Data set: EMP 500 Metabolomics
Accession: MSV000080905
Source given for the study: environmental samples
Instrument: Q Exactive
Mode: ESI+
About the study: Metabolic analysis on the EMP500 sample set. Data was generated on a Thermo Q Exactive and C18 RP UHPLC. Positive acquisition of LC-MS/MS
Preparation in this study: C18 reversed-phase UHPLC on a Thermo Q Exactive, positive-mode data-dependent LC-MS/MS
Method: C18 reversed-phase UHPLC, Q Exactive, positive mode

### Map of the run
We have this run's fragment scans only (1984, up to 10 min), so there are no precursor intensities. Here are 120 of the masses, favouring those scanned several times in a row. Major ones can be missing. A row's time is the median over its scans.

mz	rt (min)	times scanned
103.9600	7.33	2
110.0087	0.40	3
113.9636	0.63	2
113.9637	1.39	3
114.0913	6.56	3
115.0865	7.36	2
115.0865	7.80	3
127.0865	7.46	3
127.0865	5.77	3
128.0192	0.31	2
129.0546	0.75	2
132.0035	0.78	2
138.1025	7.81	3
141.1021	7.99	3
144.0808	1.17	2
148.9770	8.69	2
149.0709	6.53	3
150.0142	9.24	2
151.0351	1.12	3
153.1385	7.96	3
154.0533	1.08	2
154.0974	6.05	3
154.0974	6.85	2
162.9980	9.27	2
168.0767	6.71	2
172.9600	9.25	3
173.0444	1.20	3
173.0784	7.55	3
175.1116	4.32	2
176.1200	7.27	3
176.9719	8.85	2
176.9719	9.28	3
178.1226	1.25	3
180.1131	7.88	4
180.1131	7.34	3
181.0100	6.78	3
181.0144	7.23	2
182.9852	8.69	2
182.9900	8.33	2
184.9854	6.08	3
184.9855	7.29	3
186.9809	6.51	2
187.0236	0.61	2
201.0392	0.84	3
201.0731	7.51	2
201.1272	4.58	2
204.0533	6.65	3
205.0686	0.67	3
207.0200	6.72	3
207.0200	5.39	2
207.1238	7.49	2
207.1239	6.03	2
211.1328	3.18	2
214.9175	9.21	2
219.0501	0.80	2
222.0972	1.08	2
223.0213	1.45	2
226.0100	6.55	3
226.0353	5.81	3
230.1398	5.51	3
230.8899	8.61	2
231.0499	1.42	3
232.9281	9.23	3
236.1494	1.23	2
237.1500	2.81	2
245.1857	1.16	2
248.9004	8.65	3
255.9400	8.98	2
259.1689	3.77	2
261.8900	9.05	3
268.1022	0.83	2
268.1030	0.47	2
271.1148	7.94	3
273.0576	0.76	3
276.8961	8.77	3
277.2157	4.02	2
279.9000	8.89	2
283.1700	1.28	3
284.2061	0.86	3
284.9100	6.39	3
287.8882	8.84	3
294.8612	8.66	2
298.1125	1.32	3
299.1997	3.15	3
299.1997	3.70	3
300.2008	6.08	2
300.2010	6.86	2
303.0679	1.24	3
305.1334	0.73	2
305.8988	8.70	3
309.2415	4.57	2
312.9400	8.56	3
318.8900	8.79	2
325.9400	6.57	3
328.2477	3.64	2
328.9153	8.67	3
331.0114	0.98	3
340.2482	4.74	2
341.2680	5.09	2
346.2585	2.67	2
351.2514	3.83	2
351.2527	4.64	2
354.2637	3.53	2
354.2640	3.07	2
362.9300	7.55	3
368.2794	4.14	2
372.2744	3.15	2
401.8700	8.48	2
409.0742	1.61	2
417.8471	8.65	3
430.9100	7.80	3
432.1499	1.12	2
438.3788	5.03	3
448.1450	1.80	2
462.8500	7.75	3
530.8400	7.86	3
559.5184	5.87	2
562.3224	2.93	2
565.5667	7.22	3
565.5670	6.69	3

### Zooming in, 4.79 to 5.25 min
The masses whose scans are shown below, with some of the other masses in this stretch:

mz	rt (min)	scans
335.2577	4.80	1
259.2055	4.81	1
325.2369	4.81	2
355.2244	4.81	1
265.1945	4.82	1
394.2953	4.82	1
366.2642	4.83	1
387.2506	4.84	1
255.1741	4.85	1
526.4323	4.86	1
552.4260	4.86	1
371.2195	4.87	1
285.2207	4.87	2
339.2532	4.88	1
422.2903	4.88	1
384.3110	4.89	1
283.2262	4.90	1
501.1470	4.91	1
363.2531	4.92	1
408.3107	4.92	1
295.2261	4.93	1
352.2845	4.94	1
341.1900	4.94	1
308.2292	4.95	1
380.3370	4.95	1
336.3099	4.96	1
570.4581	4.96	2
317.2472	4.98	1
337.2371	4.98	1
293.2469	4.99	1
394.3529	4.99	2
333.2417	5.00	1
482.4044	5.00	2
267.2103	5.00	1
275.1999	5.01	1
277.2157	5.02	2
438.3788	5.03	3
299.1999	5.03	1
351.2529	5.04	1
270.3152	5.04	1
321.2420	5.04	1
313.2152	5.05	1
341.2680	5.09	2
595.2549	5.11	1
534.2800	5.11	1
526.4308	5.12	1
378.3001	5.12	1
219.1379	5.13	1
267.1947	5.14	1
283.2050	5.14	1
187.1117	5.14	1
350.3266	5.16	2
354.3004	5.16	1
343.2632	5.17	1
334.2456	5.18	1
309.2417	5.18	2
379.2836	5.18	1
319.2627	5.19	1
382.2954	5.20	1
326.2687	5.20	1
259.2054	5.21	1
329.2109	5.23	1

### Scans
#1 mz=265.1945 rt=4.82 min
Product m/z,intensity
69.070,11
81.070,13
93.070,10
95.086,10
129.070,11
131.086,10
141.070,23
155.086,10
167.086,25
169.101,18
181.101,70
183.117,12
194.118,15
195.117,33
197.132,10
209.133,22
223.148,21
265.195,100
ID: The ion is C20H25+. (p = 0.99).
Assigned peaks: 265.195: C20H25+ precursor | 223.148: C17H19+ | 209.133: C16H17+ | 197.132: C15H17+ | 195.117: C15H15+ | 183.117: C14H15+ | 181.101: C14H13+ | 169.101: C13H13+ | 167.086: C13H11+ | 155.086: C12H11+ | 141.070: C11H9+ | 131.086: C10H11+ | 129.070: C10H9+ | 95.086: C7H11+ | 93.070: C7H9+ | 81.070: C6H9+ | 69.070: C5H9+

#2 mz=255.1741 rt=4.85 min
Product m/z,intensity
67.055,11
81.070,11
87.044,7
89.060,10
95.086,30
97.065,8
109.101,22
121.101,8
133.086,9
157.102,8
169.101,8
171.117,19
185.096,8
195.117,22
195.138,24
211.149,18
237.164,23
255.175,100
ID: The ion is C18H23O+. (p = 1.00).
Assigned peaks: 255.175: C18H23O+ precursor | 237.164: C18H21+ | 211.149: C16H19+ | 195.117: C15H15+ | 185.096: C13H13O+ | 171.117: C13H15+ | 169.101: C13H13+ | 157.102: C12H13+ | 121.101: C9H13+ | 109.101: C8H13+ | 97.065: C6H9O+ | 95.086: C7H11+ | 81.070: C6H9+ | 67.055: C5H7+

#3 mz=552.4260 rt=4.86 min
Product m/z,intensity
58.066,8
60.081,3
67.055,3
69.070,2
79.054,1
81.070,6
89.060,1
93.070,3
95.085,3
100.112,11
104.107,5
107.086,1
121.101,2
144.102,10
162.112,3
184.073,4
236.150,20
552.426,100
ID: lyso-DGTS or lyso-DGTA betaine lipid; LDGTS 22:3; C32H57NO6; [M+H]+.
Assigned peaks: 552.426: C32H58NO6+ precursor | 236.150: C10H22NO5+ | 162.112: C7H16NO3+ | 144.102: C7H14NO2+ | 121.101: C9H13+ | 107.086: C8H11+ | 100.112: C6H14N+ | 95.085: C7H11+ | 93.070: C7H9+ | 81.070: C6H9+ | 79.054: C6H7+ | 69.070: C5H9+ | 67.055: C5H7+ | 58.066: C3H8N+

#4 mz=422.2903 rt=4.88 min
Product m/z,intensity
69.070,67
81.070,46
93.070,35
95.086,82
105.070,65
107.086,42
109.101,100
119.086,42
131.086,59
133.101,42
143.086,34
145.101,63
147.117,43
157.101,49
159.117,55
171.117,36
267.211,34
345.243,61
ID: C24H40NO5+; most likely C24H36O5 as [M+NH4]+. No structure assigned. (p = 0.95).
Assigned peaks: 345.243: C22H33O3+ | 171.117: C13H15+ | 159.117: C12H15+ | 157.101: C12H13+ | 147.117: C11H15+ | 145.101: C11H13+ | 143.086: C11H11+ | 133.101: C10H13+ | 131.086: C10H11+ | 119.086: C9H11+ | 109.101: C8H13+ | 107.086: C8H11+ | 105.070: C8H9+ | 95.086: C7H11+ | 93.070: C7H9+ | 81.070: C6H9+ | 69.070: C5H9+

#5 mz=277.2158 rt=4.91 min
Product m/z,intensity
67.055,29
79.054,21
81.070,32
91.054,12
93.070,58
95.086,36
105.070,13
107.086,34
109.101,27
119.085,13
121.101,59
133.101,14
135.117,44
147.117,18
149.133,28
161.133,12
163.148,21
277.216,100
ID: The ion is C18H29O2+. (p = 1.00).
Assigned peaks: 277.216: C18H29O2+ precursor | 163.148: C12H19+ | 161.133: C12H17+ | 149.133: C11H17+ | 147.117: C11H15+ | 135.117: C10H15+ | 133.101: C10H13+ | 121.101: C9H13+ | 119.085: C9H11+ | 109.101: C8H13+ | 107.086: C8H11+ | 105.070: C8H9+ | 95.086: C7H11+ | 93.070: C7H9+ | 91.054: C7H7+ | 81.070: C6H9+ | 79.054: C6H7+ | 67.055: C5H7+

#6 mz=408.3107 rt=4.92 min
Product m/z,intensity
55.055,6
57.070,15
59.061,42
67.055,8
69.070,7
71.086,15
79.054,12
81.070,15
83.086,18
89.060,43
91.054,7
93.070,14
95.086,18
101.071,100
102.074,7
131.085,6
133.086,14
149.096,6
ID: The ion is C24H42NO4+. A better scan would help confirm this. (p = 0.92).
Assigned peaks: 149.096: C10H13O+ | 131.085: C10H11+ | 95.086: C7H11+ | 93.070: C7H9+ | 91.054: C7H7+ | 83.086: C6H11+ | 81.070: C6H9+ | 79.054: C6H7+ | 71.086: C5H11+ | 69.070: C5H9+ | 67.055: C5H7+ | 57.070: C4H9+ | 55.055: C4H7+

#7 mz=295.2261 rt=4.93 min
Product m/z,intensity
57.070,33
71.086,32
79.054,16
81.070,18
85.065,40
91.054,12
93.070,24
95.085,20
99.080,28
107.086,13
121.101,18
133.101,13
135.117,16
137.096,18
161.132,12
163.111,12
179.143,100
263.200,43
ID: The ion is C18H31O3+. (p = 1.00).
Assigned peaks: 263.200: C17H27O2+ | 179.143: C12H19O+ | 163.111: C11H15O+ | 161.132: C12H17+ | 137.096: C9H13O+ | 135.117: C10H15+ | 133.101: C10H13+ | 121.101: C9H13+ | 107.086: C8H11+ | 99.080: C6H11O+ | 95.085: C7H11+ | 93.070: C7H9+ | 91.054: C7H7+ | 85.065: C5H9O+ | 81.070: C6H9+ | 79.054: C6H7+ | 71.086: C5H11+ | 57.070: C4H9+

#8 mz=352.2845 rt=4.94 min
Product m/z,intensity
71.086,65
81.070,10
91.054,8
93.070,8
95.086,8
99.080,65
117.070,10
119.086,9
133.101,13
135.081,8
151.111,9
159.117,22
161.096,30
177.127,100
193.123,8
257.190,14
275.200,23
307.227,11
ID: Tentative composition C21H38NO3+. (p = 0.63).
Assigned peaks: 307.227: C19H31O3+ | 275.200: C18H27O2+ | 257.190: C18H25O+ | 193.123: C12H17O2+ | 177.127: C12H17O+ | 161.096: C11H13O+ | 159.117: C12H15+ | 151.111: C10H15O+ | 135.081: C9H11O+ | 133.101: C10H13+ | 119.086: C9H11+ | 117.070: C9H9+ | 99.080: C6H11O+ | 95.086: C7H11+ | 93.070: C7H9+ | 91.054: C7H7+ | 81.070: C6H9+ | 71.086: C5H11+

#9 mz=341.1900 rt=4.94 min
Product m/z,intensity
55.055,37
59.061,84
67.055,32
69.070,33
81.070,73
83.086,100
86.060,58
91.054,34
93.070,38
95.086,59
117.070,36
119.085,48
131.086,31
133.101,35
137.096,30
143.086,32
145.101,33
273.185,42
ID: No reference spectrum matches. Ranked ion formulas (unconfirmed): C13H29N2O8+ 0.11. Small ions: 145.101 C11H13+, 143.086 C11H11+, 137.096 C9H13O+, 133.101 C10H13+, 131.086 C10H11+, 119.085 C9H11+, 117.070 C9H9+, 95.086 C7H11+, 93.070 C7H9+, 91.054 C7H7+, 86.060 C4H8NO+, 83.086 C6H11+, 81.070 C6H9+, 69.070 C5H9+, 67.055 C5H7+, 59.061 C2H7N2+, 55.055 C4H7+. Commonly read as 91.054 (benzyl or tropylium), though other structures fit.

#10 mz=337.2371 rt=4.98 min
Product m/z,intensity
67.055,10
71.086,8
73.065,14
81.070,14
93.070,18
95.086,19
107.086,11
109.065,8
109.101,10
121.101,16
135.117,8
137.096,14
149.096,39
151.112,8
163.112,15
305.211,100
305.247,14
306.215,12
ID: C20H33O4+; most likely C20H32O4 as [M+H]+. No structure assigned. (p = 0.92).
Assigned peaks: 305.211: C19H29O3+ | 163.112: C11H15O+ | 151.112: C10H15O+ | 149.096: C10H13O+ | 137.096: C9H13O+ | 135.117: C10H15+ | 121.101: C9H13+ | 109.101: C8H13+ | 109.065: C7H9O+ | 107.086: C8H11+ | 95.086: C7H11+ | 93.070: C7H9+ | 81.070: C6H9+ | 73.065: C4H9O+ | 71.086: C5H11+ | 67.055: C5H7+

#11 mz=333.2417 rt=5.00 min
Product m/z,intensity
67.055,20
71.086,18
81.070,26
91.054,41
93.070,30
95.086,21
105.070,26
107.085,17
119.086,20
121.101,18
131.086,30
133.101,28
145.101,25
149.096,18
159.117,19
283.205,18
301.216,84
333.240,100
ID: The ion is C21H33O3+. (p = 1.00).
Assigned peaks: 333.240: C21H33O3+ precursor | 301.216: C20H29O2+ | 283.205: C20H27O+ | 159.117: C12H15+ | 149.096: C10H13O+ | 145.101: C11H13+ | 133.101: C10H13+ | 131.086: C10H11+ | 121.101: C9H13+ | 119.086: C9H11+ | 107.085: C8H11+ | 105.070: C8H9+ | 95.086: C7H11+ | 93.070: C7H9+ | 91.054: C7H7+ | 81.070: C6H9+ | 71.086: C5H11+ | 67.055: C5H7+

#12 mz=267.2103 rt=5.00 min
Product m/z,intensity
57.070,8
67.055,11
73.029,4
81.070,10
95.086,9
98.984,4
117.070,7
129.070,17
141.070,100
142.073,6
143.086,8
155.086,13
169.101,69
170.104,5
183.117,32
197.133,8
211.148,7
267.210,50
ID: The ion is C20H27+. (p = 0.98).
Assigned peaks: 267.210: C20H27+ precursor | 211.148: C16H19+ | 197.133: C15H17+ | 183.117: C14H15+ | 169.101: C13H13+ | 155.086: C12H11+ | 143.086: C11H11+ | 141.070: C11H9+ | 129.070: C10H9+ | 117.070: C9H9+ | 95.086: C7H11+ | 81.070: C6H9+ | 67.055: C5H7+ | 57.070: C4H9+

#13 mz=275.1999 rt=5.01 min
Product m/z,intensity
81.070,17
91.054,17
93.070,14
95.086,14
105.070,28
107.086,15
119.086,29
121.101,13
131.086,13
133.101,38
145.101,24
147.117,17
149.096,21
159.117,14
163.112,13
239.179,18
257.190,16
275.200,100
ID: The ion is C18H27O2+. (p = 1.00). Likely class: Fatty Acyls.
Assigned peaks: 275.200: C18H27O2+ precursor | 257.190: C18H25O+ | 239.179: C18H23+ | 163.112: C11H15O+ | 159.117: C12H15+ | 149.096: C10H13O+ | 147.117: C11H15+ | 145.101: C11H13+ | 133.101: C10H13+ | 131.086: C10H11+ | 121.101: C9H13+ | 119.086: C9H11+ | 107.086: C8H11+ | 105.070: C8H9+ | 95.086: C7H11+ | 93.070: C7H9+ | 91.054: C7H7+ | 81.070: C6H9+

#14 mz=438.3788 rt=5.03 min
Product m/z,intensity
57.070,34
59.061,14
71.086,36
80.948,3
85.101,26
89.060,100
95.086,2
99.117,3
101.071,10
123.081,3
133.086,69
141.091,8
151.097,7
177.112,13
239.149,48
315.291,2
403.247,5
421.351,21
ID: C23H52NO6+; most likely C23H48O6 as [M+NH4]+. No structure assigned. (p = 0.98). Likely class: Organooxygen compounds.
Assigned peaks: 421.351: C23H49O6+ | 239.149: C10H23O6+ | 151.097: C6H15O4+ | 141.091: C8H13O2+ | 85.101: C6H13+ | 71.086: C5H11+ | 57.070: C4H9+

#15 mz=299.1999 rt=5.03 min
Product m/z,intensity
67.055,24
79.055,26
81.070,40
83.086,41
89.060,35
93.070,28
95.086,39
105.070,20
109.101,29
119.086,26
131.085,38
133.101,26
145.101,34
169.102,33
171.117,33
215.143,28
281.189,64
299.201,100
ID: The ion is C20H27O2+. (p = 1.00).
Ranked candidates for C20H28O3 [M+H-H2O]+: 0.16 15-deoxy-PGJ2, CCCCCC=CC=C1C(=O)C=CC1CC=CCCCC(=O)O | 0.84 other
Assigned peaks: 299.201: C20H27O2+ precursor | 281.189: C20H25O+ | 215.143: C15H19O+ | 171.117: C13H15+ | 169.102: C13H13+ | 145.101: C11H13+ | 133.101: C10H13+ | 131.085: C10H11+ | 119.086: C9H11+ | 109.101: C8H13+ | 105.070: C8H9+ | 95.086: C7H11+ | 93.070: C7H9+ | 83.086: C6H11+ | 81.070: C6H9+ | 79.055: C6H7+ | 67.055: C5H7+

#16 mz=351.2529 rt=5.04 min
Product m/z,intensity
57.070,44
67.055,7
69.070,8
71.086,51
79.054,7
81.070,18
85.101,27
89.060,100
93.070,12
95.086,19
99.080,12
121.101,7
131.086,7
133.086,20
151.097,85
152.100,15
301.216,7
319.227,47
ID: The ion is C21H35O4+. (p = 1.00).
Assigned peaks: 319.227: C20H31O3+ | 301.216: C20H29O2+ | 151.097: C6H15O4+ | 131.086: C10H11+ | 121.101: C9H13+ | 99.080: C6H11O+ | 95.086: C7H11+ | 93.070: C7H9+ | 85.101: C6H13+ | 81.070: C6H9+ | 79.054: C6H7+ | 71.086: C5H11+ | 69.070: C5H9+ | 67.055: C5H7+ | 57.070: C4H9+

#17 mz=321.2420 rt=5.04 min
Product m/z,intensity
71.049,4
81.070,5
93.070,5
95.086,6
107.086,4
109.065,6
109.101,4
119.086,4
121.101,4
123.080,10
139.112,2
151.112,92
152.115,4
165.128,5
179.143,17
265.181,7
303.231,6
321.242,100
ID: The ion is C20H33O3+. (p = 1.00).
Assigned peaks: 321.242: C20H33O3+ precursor | 303.231: C20H31O2+ | 265.181: C16H25O3+ | 179.143: C12H19O+ | 165.128: C11H17O+ | 151.112: C10H15O+ | 123.080: C8H11O+ | 121.101: C9H13+ | 119.086: C9H11+ | 109.101: C8H13+ | 109.065: C7H9O+ | 107.086: C8H11+ | 95.086: C7H11+ | 93.070: C7H9+ | 81.070: C6H9+ | 71.049: C4H7O+

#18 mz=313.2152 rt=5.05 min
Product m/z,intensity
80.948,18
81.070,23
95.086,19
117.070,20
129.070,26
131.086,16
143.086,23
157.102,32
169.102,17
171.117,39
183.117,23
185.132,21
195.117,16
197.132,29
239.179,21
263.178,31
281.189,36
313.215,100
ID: The ion is C21H29O2+. (p = 1.00).
Assigned peaks: 313.215: C21H29O2+ precursor | 281.189: C20H25O+ | 263.178: C20H23+ | 239.179: C18H23+ | 197.132: C15H17+ | 195.117: C15H15+ | 185.132: C14H17+ | 183.117: C14H15+ | 171.117: C13H15+ | 169.102: C13H13+ | 157.102: C12H13+ | 143.086: C11H11+ | 131.086: C10H11+ | 129.070: C10H9+ | 117.070: C9H9+ | 95.086: C7H11+ | 81.070: C6H9+

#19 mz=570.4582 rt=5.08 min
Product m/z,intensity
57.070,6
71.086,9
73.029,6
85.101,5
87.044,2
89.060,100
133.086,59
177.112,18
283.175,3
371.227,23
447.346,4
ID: C29H64NO9+; most likely C29H60O9 as [M+NH4]+. No structure assigned. (p = 0.95). Likely class: Organooxygen compounds.
Ranked candidates for C29H60O9 [M+NH4]+: 0.26 CCCCCCCCCCCC(C)OCCOCCOCCOCCOCCOCCOCCOCCO | 0.14 CCCCCCCCCCCCCOCCOCCOCCOCCOCCOCCOCCOCCO | 0.04 CCCCCCCCCCC(CC)OCCOCCOCCOCCOCCOCCOCCOCCO (in silico) | 0.03 CCCCCCC(CCCCCC)OCCOCCOCCOCCOCCOCCOCCOCCO (in silico) | 0.53 other
Assigned peaks: 371.227: C16H35O9+ | 177.112: C8H17O4+ | 133.086: C6H13O3+ | 89.060: C4H9O2+ | 85.101: C6H13+ | 73.029: C3H5O2+ | 71.086: C5H11+ | 57.070: C4H9+

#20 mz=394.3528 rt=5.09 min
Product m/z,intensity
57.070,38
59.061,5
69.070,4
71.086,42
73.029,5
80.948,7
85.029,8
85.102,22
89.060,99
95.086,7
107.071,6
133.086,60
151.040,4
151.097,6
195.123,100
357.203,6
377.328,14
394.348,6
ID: C21H48NO5+; most likely C21H44O5 as [M+NH4]+. No structure assigned. (p = 0.97). Likely class: Organooxygen compounds.
Assigned peaks: 377.328: C21H45O5+ | 195.123: C8H19O5+ | 151.097: C6H15O4+ | 107.071: C4H11O3+ | 95.086: C7H11+ | 85.102: C6H13+ | 85.029: C4H5O2+ | 73.029: C3H5O2+ | 71.086: C5H11+ | 57.070: C4H9+

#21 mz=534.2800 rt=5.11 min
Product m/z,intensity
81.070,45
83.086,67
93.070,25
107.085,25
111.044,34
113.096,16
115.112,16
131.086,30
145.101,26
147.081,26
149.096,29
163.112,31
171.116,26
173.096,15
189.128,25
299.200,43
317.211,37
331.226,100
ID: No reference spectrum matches. Ranked ion formulas (unconfirmed): C27H40N3O8+ 0.20; C25H45NO9P+ 0.12. Small ions: 171.116 C13H15+, 163.112 C11H15O+, 149.096 C10H13O+, 145.101 C11H13+, 131.086 C10H11+, 115.112 C7H15O+, 107.085 C8H11+, 93.070 C7H9+, 83.086 C6H11+, 81.070 C6H9+.

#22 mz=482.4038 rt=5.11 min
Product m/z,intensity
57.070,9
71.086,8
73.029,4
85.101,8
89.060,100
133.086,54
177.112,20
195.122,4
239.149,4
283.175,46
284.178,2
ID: C25H56NO7+; most likely C25H52O7 as [M+NH4]+. No structure assigned. (p = 0.91). Likely class: Organooxygen compounds.
Ranked candidates for C25H52O7 [M+NH4]+: 0.28 CCCCCCCCCCCCCOCCOCCOCCOCCOCCOCCO | 0.06 CCCCCCCCCCCC(C)OCCOCCOCCOCCOCCOCCO (in silico) | 0.66 other
Assigned peaks: 283.175: C12H27O7+ | 85.101: C6H13+ | 71.086: C5H11+ | 57.070: C4H9+

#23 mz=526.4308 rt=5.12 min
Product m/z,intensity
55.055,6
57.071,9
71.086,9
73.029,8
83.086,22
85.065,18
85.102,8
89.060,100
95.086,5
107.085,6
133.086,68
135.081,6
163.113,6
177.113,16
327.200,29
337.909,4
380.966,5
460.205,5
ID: C27H60NO8+; most likely C27H56O8 as [M+NH4]+. No structure assigned. (p = 0.93). Likely class: Organooxygen compounds.
Ranked candidates for C27H56O8 [M+NH4]+: 0.19 CCCCCCCCCCCCCOCCOCCOCCOCCOCCOCCOCCO | 0.10 CCCCCCCCCCCC(C)OCCOCCOCCOCCOCCOCCOCCO (in silico) | 0.71 other
Assigned peaks: 327.200: C14H31O8+ | 163.113: C11H15O+ | 135.081: C9H11O+ | 107.085: C8H11+ | 95.086: C7H11+ | 85.102: C6H13+ | 85.065: C5H9O+ | 83.086: C6H11+ | 73.029: C3H5O2+ | 71.086: C5H11+ | 57.071: C4H9+ | 55.055: C4H7+

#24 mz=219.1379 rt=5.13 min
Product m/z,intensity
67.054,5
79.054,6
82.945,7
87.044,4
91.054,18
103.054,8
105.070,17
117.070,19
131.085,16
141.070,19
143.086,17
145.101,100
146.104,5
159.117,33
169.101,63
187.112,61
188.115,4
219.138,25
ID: The ion is C14H19O2+. (p = 1.00).
Assigned peaks: 219.138: C14H19O2+ precursor | 187.112: C13H15O+ | 169.101: C13H13+ | 159.117: C12H15+ | 145.101: C11H13+ | 143.086: C11H11+ | 141.070: C11H9+ | 131.085: C10H11+ | 117.070: C9H9+ | 105.070: C8H9+ | 103.054: C8H7+ | 91.054: C7H7+ | 87.044: C4H7O2+ | 79.054: C6H7+ | 67.054: C5H7+

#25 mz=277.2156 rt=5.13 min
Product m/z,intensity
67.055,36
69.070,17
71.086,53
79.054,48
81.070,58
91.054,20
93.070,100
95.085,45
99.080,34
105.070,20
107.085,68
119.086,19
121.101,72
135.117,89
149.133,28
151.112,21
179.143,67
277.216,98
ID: The ion is C18H29O2+. (p = 1.00).
Assigned peaks: 277.216: C18H29O2+ precursor | 179.143: C12H19O+ | 151.112: C10H15O+ | 149.133: C11H17+ | 135.117: C10H15+ | 121.101: C9H13+ | 119.086: C9H11+ | 107.085: C8H11+ | 105.070: C8H9+ | 99.080: C6H11O+ | 95.085: C7H11+ | 93.070: C7H9+ | 91.054: C7H7+ | 81.070: C6H9+ | 79.054: C6H7+ | 71.086: C5H11+ | 69.070: C5H9+ | 67.055: C5H7+

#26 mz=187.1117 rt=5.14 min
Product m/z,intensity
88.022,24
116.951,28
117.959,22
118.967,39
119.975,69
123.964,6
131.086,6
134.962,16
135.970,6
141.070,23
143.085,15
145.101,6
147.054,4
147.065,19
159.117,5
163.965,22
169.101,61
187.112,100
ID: The ion is C13H15O+. Possibly formed in the source.

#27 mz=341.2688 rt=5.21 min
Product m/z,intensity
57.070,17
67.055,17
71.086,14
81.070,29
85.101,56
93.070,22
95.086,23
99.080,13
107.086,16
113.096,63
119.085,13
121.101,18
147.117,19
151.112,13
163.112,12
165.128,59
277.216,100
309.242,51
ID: C20H37O4+; most likely C20H36O4 as [M+H]+. No structure assigned. (p = 0.96).
Assigned peaks: 309.242: C19H33O3+ | 277.216: C18H29O2+ | 165.128: C11H17O+ | 163.112: C11H15O+ | 151.112: C10H15O+ | 147.117: C11H15+ | 121.101: C9H13+ | 119.085: C9H11+ | 113.096: C7H13O+ | 107.086: C8H11+ | 99.080: C6H11O+ | 95.086: C7H11+ | 93.070: C7H9+ | 85.101: C6H13+ | 81.070: C6H9+ | 71.086: C5H11+ | 67.055: C5H7+ | 57.070: C4H9+

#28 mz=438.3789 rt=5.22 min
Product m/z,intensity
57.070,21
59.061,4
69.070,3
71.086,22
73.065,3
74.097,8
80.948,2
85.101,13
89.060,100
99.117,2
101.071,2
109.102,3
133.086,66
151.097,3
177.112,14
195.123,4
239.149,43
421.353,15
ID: C23H52NO6+; most likely C23H48O6 as [M+NH4]+. No structure assigned. (p = 0.90). Likely class: Organooxygen compounds.
Assigned peaks: 421.353: C23H49O6+ | 239.149: C10H23O6+ | 85.101: C6H13+ | 71.086: C5H11+ | 57.070: C4H9+

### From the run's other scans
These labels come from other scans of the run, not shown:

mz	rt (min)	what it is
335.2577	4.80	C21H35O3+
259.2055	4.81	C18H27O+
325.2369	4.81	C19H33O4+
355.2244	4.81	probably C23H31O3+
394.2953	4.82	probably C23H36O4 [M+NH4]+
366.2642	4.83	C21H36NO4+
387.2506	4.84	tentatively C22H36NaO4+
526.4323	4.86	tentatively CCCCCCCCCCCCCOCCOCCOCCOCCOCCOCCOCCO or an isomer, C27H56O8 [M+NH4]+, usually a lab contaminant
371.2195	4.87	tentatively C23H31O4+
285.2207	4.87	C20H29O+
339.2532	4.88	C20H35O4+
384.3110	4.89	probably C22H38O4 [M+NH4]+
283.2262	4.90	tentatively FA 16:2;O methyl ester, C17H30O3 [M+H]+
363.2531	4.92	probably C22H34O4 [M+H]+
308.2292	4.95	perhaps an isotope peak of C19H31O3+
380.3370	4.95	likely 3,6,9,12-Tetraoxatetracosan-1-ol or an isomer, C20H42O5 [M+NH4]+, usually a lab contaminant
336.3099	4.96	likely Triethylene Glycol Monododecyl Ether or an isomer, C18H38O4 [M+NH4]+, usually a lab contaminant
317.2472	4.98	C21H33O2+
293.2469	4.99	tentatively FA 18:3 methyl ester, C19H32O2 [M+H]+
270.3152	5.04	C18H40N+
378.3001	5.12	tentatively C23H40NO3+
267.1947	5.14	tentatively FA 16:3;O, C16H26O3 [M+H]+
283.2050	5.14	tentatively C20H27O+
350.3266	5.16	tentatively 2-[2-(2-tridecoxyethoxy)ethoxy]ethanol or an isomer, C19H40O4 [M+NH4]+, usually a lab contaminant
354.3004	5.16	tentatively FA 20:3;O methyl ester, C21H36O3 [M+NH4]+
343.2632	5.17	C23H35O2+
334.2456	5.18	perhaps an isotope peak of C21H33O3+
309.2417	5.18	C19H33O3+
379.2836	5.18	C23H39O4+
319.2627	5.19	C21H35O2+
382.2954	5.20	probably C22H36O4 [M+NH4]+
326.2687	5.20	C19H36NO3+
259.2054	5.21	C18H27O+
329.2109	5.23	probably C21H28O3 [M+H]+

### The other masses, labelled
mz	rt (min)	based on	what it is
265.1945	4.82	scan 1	C20H25+
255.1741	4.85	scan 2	C18H23O+
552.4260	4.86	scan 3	LDGTS 22:3, C32H57NO6 [M+H]+
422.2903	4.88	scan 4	probably C24H36O5 [M+NH4]+
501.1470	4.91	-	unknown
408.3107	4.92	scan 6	probably C24H42NO4+
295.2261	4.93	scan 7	C18H31O3+
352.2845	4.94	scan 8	tentatively C21H38NO3+
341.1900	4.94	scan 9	unknown
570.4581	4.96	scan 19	probably C29H60O9 [M+NH4]+, in a PEG-type series, so probably a contaminant
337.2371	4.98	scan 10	probably C20H32O4 [M+H]+
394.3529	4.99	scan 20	probably C21H44O5 [M+NH4]+, in a PEG-type series, so probably a contaminant
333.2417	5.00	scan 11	C21H33O3+
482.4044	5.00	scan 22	probably C25H52O7 [M+NH4]+, in a PEG-type series, so probably a contaminant
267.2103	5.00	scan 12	C20H27+
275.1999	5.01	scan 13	C18H27O2+
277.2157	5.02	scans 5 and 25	C18H29O2+
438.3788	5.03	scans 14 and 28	probably C23H48O6 [M+NH4]+, in a PEG-type series, so probably a contaminant
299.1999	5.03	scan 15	C20H27O2+
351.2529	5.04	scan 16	C21H35O4+
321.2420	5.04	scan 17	C20H33O3+
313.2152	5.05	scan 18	C21H29O2+
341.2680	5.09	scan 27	probably C20H36O4 [M+H]+
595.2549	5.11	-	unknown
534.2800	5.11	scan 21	unknown
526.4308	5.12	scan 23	probably C27H56O8 [M+NH4]+, in a PEG-type series, so probably a contaminant
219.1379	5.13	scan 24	C14H19O2+
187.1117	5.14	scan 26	probably C13H15O+